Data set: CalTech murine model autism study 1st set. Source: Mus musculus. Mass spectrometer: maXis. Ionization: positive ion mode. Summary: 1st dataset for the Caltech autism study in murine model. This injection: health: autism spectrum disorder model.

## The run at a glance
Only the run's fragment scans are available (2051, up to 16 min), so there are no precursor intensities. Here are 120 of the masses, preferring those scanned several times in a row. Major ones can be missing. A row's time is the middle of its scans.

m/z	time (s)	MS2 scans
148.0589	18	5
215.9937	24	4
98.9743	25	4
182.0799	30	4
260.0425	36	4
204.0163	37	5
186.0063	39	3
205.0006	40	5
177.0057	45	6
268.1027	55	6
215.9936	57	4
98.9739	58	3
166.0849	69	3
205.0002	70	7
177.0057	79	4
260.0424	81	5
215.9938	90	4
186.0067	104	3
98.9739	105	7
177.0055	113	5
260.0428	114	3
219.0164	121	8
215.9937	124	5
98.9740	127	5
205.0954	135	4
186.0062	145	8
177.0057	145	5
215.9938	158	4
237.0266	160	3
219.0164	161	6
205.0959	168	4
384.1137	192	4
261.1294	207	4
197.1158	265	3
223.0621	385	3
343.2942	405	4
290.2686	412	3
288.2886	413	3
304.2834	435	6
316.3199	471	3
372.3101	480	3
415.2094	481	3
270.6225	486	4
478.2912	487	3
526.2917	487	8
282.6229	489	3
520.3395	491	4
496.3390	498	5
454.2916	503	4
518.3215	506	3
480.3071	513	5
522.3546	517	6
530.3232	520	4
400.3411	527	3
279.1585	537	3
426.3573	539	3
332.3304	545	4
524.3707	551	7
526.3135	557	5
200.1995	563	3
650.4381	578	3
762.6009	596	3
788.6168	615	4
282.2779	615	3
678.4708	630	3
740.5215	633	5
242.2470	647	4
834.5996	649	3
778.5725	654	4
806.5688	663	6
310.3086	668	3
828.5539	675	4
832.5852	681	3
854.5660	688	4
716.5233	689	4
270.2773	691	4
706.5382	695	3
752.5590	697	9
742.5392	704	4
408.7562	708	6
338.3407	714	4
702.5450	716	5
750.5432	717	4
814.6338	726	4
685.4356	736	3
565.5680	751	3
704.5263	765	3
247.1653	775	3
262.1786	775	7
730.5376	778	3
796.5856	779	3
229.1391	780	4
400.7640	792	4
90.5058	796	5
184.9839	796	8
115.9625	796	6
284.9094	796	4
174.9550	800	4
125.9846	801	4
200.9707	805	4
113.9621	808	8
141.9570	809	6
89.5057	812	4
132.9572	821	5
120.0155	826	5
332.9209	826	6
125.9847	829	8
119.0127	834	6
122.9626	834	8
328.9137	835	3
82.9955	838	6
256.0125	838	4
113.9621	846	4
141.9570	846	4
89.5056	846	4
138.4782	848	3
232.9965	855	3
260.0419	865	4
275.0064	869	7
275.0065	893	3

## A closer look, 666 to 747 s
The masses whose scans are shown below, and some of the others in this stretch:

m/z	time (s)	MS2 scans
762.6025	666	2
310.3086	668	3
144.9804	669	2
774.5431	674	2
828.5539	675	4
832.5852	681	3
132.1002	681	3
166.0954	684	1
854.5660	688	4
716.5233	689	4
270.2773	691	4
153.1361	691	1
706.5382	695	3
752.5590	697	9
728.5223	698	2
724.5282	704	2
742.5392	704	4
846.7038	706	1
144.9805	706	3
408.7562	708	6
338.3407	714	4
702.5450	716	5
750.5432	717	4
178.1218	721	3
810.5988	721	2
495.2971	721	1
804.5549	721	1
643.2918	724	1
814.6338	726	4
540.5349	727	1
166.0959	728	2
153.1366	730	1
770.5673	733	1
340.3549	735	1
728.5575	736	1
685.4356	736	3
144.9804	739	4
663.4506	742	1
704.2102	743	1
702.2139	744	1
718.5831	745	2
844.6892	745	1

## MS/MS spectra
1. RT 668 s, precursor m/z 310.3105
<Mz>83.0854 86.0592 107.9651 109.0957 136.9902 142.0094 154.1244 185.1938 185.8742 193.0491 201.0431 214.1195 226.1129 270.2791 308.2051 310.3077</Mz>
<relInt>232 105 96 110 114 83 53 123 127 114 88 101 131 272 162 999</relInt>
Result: Tentative composition C20H40NO+.

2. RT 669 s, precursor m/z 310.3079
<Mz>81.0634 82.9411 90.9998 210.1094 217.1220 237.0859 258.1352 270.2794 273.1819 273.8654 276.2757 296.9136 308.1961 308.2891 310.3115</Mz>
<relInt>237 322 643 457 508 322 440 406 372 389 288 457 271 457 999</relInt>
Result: Tentative composition C20H40NO+. This scan alone may not settle the call.

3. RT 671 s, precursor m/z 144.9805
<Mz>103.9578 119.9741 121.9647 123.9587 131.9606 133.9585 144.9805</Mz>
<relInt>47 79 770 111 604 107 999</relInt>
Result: Reads as inorganic or metal-containing ion. Estimated probability 0.80.

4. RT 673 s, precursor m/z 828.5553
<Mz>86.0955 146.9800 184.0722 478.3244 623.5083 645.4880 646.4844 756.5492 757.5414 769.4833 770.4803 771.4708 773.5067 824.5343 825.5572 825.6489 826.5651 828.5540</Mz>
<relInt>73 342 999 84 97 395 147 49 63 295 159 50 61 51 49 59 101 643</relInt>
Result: Composition C46H80NNaO8P+; not identified further. This scan alone may not settle the call. Estimated probability 0.92.
Peaks: 828.5540 precursor; 770.4803 C43H72NaO8P+•; 645.4880 C43H65O4+; 623.5083 C36H73NaO4P+; 86.0955 C5H12N+

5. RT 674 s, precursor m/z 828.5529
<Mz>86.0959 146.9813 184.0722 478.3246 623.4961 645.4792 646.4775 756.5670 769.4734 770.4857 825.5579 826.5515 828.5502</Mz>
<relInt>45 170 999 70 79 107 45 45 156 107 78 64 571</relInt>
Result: Tentative composition C46H80NNaO8P+. Estimated probability 0.89.
Peaks: 828.5502 precursor; 770.4857 C43H72NaO8P+•; 769.4734 C43H71NaO8P+; 146.9813 C2H5NaO4P+; 86.0959 C5H12N+

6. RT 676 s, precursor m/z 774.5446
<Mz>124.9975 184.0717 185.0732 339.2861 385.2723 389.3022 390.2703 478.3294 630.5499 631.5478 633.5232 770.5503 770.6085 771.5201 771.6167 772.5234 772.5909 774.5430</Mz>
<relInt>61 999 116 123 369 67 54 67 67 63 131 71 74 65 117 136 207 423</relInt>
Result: Tentative composition C45H77NO7P+. Estimated probability 0.80.
Peaks: 774.5430 precursor; 633.5232 C43H69O3+; 389.3022 C25H41O3+; 339.2861 C21H39O3+; 184.0717 C5H15NO4P+

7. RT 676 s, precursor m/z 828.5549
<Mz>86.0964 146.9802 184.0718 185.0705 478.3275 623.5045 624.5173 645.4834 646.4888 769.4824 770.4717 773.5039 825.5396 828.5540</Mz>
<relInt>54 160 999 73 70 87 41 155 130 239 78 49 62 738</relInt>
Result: Tentative composition C46H80NNaO8P+. Estimated probability 0.85. Likely class: Glycerophospholipids.
Peaks: 828.5540 precursor; 770.4717 C42H70NNaO8P+; 146.9802 C2H5NaO4P+; 86.0964 C5H12N+

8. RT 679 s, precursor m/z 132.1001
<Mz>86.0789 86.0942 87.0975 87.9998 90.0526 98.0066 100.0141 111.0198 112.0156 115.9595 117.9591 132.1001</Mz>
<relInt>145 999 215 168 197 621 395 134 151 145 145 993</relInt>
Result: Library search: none. No confident formula. Precursor loses C3H6 to 90.0526, CH2O2 to 86.0942.

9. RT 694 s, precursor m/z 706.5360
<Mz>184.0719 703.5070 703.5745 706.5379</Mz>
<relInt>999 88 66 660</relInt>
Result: Level 3: PC 30:0 | C38H76NO8P | [M+H]+. Only the total of carbons and double bonds is known.
Peaks: 706.5379 precursor; 184.0719 C5H15NO4P+

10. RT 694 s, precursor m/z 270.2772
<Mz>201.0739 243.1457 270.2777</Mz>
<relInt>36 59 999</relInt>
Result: Tentative composition C17H36NO+. This scan alone may not settle the call.

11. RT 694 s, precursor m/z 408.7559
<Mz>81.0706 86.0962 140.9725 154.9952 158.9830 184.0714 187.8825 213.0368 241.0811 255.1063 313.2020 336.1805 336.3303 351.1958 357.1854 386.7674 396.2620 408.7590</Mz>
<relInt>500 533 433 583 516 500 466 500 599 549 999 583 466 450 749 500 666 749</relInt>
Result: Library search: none. No confident formula.

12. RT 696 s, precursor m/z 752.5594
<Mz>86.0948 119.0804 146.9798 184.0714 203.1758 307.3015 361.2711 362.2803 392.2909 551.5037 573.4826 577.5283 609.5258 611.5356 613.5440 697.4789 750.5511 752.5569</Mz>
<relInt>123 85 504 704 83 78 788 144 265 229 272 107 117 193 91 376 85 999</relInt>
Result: Tentative composition C43H79NO7P+. Estimated probability 0.52.
Peaks: 752.5569 precursor; 611.5356 C41H71O3+; 609.5258 C41H69O3+; 573.4826 C37H65O4+; 551.5037 C35H67O4+; 361.2711 C23H37O3+; 184.0714 C5H15NO4P+

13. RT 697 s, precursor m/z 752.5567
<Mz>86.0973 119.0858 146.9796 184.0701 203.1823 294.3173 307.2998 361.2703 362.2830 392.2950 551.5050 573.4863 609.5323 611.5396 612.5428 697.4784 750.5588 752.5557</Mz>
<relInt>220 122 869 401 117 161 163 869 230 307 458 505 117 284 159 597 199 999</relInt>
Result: Tentative composition C43H79NO7P+. Estimated probability 0.52.
Peaks: 752.5557 precursor; 612.5428 C37H75NO3P+; 611.5396 C41H71O3+; 609.5323 C38H74O3P+; 573.4863 C37H65O4+; 392.2950 C27H38NO+; 361.2703 C23H37O3+; 307.2998 C21H39O+; 119.0858 C9H11+; 86.0973 C5H12N+

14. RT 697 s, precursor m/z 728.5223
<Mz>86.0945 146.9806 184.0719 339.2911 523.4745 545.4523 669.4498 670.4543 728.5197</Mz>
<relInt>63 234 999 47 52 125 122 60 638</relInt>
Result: Appears at about the same time as scan 9, and together they fit one molecule, C38H76NO8P, as [M+H]+ there and [M+Na]+ here. That would make the ion C38H76NNaO8P+.
Peaks: 728.5197 precursor; 146.9806 C2H5NaO4P+

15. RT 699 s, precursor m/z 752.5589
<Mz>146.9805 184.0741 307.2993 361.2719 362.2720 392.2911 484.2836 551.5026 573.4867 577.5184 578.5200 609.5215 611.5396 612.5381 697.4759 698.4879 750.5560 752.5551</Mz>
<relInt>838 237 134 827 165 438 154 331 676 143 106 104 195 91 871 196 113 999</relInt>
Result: Tentative composition C43H79NO7P+. Estimated probability 0.52.
Peaks: 752.5551 precursor; 611.5396 C41H71O3+; 577.5184 C37H69O4+; 573.4867 C37H65O4+; 551.5026 C35H67O4+; 484.2836 C25H43NO6P+; 361.2719 C23H37O3+; 307.2993 C21H39O+

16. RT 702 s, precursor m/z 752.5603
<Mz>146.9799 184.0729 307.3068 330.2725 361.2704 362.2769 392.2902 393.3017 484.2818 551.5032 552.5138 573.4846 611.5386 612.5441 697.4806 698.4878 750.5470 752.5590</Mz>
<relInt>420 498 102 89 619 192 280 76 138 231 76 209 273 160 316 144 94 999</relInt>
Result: Tentative composition C43H79NO7P+. Estimated probability 0.52.
Peaks: 752.5590 precursor; 612.5441 C37H75NO3P+; 611.5386 C41H71O3+; 573.4846 C37H65O4+; 552.5138 C38H66NO+; 551.5032 C35H67O4+; 484.2818 C25H43NO6P+; 392.2902 C20H43NO4P+; 361.2704 C23H37O3+; 184.0729 C5H15NO4P+

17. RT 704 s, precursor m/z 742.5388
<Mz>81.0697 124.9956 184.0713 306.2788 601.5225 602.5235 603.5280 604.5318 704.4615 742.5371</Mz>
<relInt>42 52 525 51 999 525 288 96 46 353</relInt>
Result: Composition C41H77NO8P+; not identified further.

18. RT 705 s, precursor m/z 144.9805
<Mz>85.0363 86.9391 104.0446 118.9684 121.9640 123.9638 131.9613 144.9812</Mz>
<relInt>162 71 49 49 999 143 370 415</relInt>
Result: Tentative composition C2H7ClO3P+. This scan alone may not settle the call. Much of the strong signal is not assigned to this ion.

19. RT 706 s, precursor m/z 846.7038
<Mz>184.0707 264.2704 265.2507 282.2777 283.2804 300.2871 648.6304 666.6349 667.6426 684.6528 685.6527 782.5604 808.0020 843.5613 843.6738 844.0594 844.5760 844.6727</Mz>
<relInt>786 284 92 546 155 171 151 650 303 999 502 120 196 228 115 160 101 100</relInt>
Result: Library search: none. No confident formula. Precursor loses C6H10O5 to 684.6528, C6H12O6 to 666.6349.

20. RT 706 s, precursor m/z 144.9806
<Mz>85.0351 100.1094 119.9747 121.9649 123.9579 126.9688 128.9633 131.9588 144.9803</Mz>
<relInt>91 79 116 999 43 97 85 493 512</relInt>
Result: Reads as inorganic or metal-containing ion. Estimated probability 0.80.

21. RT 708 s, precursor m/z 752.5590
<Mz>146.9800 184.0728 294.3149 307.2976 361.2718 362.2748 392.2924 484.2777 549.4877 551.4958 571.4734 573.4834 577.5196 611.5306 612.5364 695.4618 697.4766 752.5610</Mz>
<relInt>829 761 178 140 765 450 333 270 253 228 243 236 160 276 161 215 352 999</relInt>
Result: Tentative composition C43H79NO7P+. Estimated probability 0.77.
Peaks: 752.5610 precursor; 573.4834 C37H65O4+; 549.4877 C35H65O4+; 484.2777 C25H43NO6P+; 361.2718 C23H37O3+; 307.2976 C21H39O+; 294.3149 C20H40N+; 184.0728 C5H15NO4P+

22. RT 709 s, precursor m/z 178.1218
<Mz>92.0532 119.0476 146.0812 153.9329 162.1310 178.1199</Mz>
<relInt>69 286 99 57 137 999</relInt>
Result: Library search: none. No confident formula. Precursor loses C3H9N to 119.0476.

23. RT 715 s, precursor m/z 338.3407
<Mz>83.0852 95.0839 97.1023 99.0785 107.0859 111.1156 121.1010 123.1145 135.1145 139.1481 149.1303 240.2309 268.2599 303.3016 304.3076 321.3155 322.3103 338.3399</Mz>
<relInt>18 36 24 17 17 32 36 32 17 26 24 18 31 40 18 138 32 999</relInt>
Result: A weak lead: FA 22:1 amide, C22H43NO, [M+H]+. Estimated probability 0.61.
Peaks: 338.3399 precursor; 322.3103 C21H40NO+; 321.3155 C22H41O+; 303.3016 C22H39+; 240.2309 C15H30NO+; 139.1481 C10H19+; 121.1010 C9H13+; 111.1156 C8H15+; 107.0859 C8H11+; 83.0852 C6H11+

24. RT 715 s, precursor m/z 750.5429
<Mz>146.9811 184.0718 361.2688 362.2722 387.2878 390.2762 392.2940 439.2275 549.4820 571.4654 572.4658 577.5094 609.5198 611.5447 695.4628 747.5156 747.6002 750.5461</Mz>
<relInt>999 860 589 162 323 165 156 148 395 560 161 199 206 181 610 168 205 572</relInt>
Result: Composition C43H77NO7P+; not identified further. This scan alone may not settle the call.

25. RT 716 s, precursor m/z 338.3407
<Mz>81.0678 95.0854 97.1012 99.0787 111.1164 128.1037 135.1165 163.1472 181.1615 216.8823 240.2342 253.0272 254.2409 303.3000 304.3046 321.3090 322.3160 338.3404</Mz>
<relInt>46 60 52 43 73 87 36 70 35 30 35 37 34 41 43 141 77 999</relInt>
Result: Tentative composition C22H44NO+.

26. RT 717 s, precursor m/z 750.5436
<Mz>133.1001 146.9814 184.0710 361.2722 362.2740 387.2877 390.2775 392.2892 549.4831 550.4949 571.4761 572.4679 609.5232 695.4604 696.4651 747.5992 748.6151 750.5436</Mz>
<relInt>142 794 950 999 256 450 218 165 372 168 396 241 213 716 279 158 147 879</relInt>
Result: Composition C43H77NO7P+; not identified further. This scan alone may not settle the call. Estimated probability 0.97.
Peaks: 750.5436 precursor; 609.5232 C41H69O3+; 572.4679 C36H62NO4+; 549.4831 C35H65O4+; 392.2892 C20H43NO4P+; 387.2877 C25H39O3+; 361.2722 C23H37O3+; 133.1001 C10H13+

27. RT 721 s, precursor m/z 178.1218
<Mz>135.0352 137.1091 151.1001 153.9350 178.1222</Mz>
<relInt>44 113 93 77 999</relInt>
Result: Tentative composition C11H16NO+. This scan alone may not settle the call.

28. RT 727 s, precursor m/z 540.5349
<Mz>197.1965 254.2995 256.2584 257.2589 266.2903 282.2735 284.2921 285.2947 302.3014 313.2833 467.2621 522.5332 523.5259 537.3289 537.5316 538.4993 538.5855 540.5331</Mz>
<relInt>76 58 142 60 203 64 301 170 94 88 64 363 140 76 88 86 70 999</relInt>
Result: Tentative composition C34H70NO3+.

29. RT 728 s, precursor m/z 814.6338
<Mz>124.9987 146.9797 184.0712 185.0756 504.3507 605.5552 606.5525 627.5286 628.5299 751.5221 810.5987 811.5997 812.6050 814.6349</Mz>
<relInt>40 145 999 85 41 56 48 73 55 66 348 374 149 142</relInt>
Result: Likely formula C46H88NO8P ([M+H]+, ion C46H89NO8P+).

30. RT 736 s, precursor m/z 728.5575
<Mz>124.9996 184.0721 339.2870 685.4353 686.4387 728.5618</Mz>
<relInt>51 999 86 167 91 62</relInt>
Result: Composition C41H79NO7P+; not identified further. Estimated probability 0.98.
Peaks: 728.5618 precursor; 339.2870 C21H39O3+; 184.0721 C5H15NO4P+; 124.9996 C2H6O4P+

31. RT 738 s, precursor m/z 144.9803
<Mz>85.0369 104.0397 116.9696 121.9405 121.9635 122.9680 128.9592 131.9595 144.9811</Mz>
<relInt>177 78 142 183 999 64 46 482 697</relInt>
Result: Reads as inorganic or metal-containing ion. Estimated probability 0.80.

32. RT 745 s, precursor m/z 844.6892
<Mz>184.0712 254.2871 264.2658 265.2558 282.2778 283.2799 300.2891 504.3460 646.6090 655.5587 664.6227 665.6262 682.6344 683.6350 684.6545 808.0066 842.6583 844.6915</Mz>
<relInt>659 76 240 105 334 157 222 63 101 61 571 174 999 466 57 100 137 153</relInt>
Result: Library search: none. No confident formula. Precursor loses C6H10O5 to 682.6344, C6H12O6 to 664.6227.

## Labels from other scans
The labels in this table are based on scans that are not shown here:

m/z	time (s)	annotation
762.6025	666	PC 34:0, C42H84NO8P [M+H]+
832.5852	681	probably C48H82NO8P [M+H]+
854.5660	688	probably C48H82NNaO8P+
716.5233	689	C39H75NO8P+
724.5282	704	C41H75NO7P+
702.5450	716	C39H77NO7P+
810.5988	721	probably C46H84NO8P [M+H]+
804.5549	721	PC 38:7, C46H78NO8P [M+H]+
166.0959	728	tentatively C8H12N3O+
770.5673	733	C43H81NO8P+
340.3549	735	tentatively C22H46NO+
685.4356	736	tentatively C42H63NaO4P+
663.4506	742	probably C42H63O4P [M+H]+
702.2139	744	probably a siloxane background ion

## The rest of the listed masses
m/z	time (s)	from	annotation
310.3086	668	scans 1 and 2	tentatively C20H40NO+
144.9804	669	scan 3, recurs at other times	probably an inorganic or metal-containing ion (perhaps background, or a peak's tail)
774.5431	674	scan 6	tentatively C45H77NO7P+
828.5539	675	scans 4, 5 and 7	probably C46H80NNaO8P+
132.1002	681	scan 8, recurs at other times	unknown (perhaps background, or a peak's tail)
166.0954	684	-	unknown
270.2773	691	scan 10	tentatively C17H36NO+
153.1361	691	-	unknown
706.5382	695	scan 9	PC 30:0, C38H76NO8P [M+H]+
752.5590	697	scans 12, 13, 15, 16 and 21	tentatively C43H79NO7P+
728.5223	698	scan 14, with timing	probably [M+Na]+ of the molecule that gives 706.5382 (PC 30:0)
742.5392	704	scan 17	probably C41H77NO8P+
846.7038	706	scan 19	unknown
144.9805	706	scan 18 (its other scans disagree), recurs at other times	tentatively C2H7ClO3P+ (the spectrum may be mixed) (perhaps background, or a peak's tail)
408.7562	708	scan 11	unknown
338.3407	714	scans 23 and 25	tentatively FA 22:1 amide, C22H43NO [M+H]+, usually a lab contaminant
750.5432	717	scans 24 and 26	probably C43H77NO7P+
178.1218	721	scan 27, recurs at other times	tentatively C11H16NO+ (perhaps background, or a peak's tail)
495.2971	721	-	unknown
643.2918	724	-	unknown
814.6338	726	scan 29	probably C46H88NO8P [M+H]+
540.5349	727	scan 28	tentatively C34H70NO3+
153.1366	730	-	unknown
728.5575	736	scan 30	C41H79NO7P+
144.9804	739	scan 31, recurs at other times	probably an inorganic or metal-containing ion (perhaps background, or a peak's tail)
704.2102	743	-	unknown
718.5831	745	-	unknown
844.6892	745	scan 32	unknown

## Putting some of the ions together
- At 695 s, 2 masses probably come from one molecule, PC 30:0 (C38H76NO8P): 706.5382 [M+H]+ and 728.5223 [M+Na]+.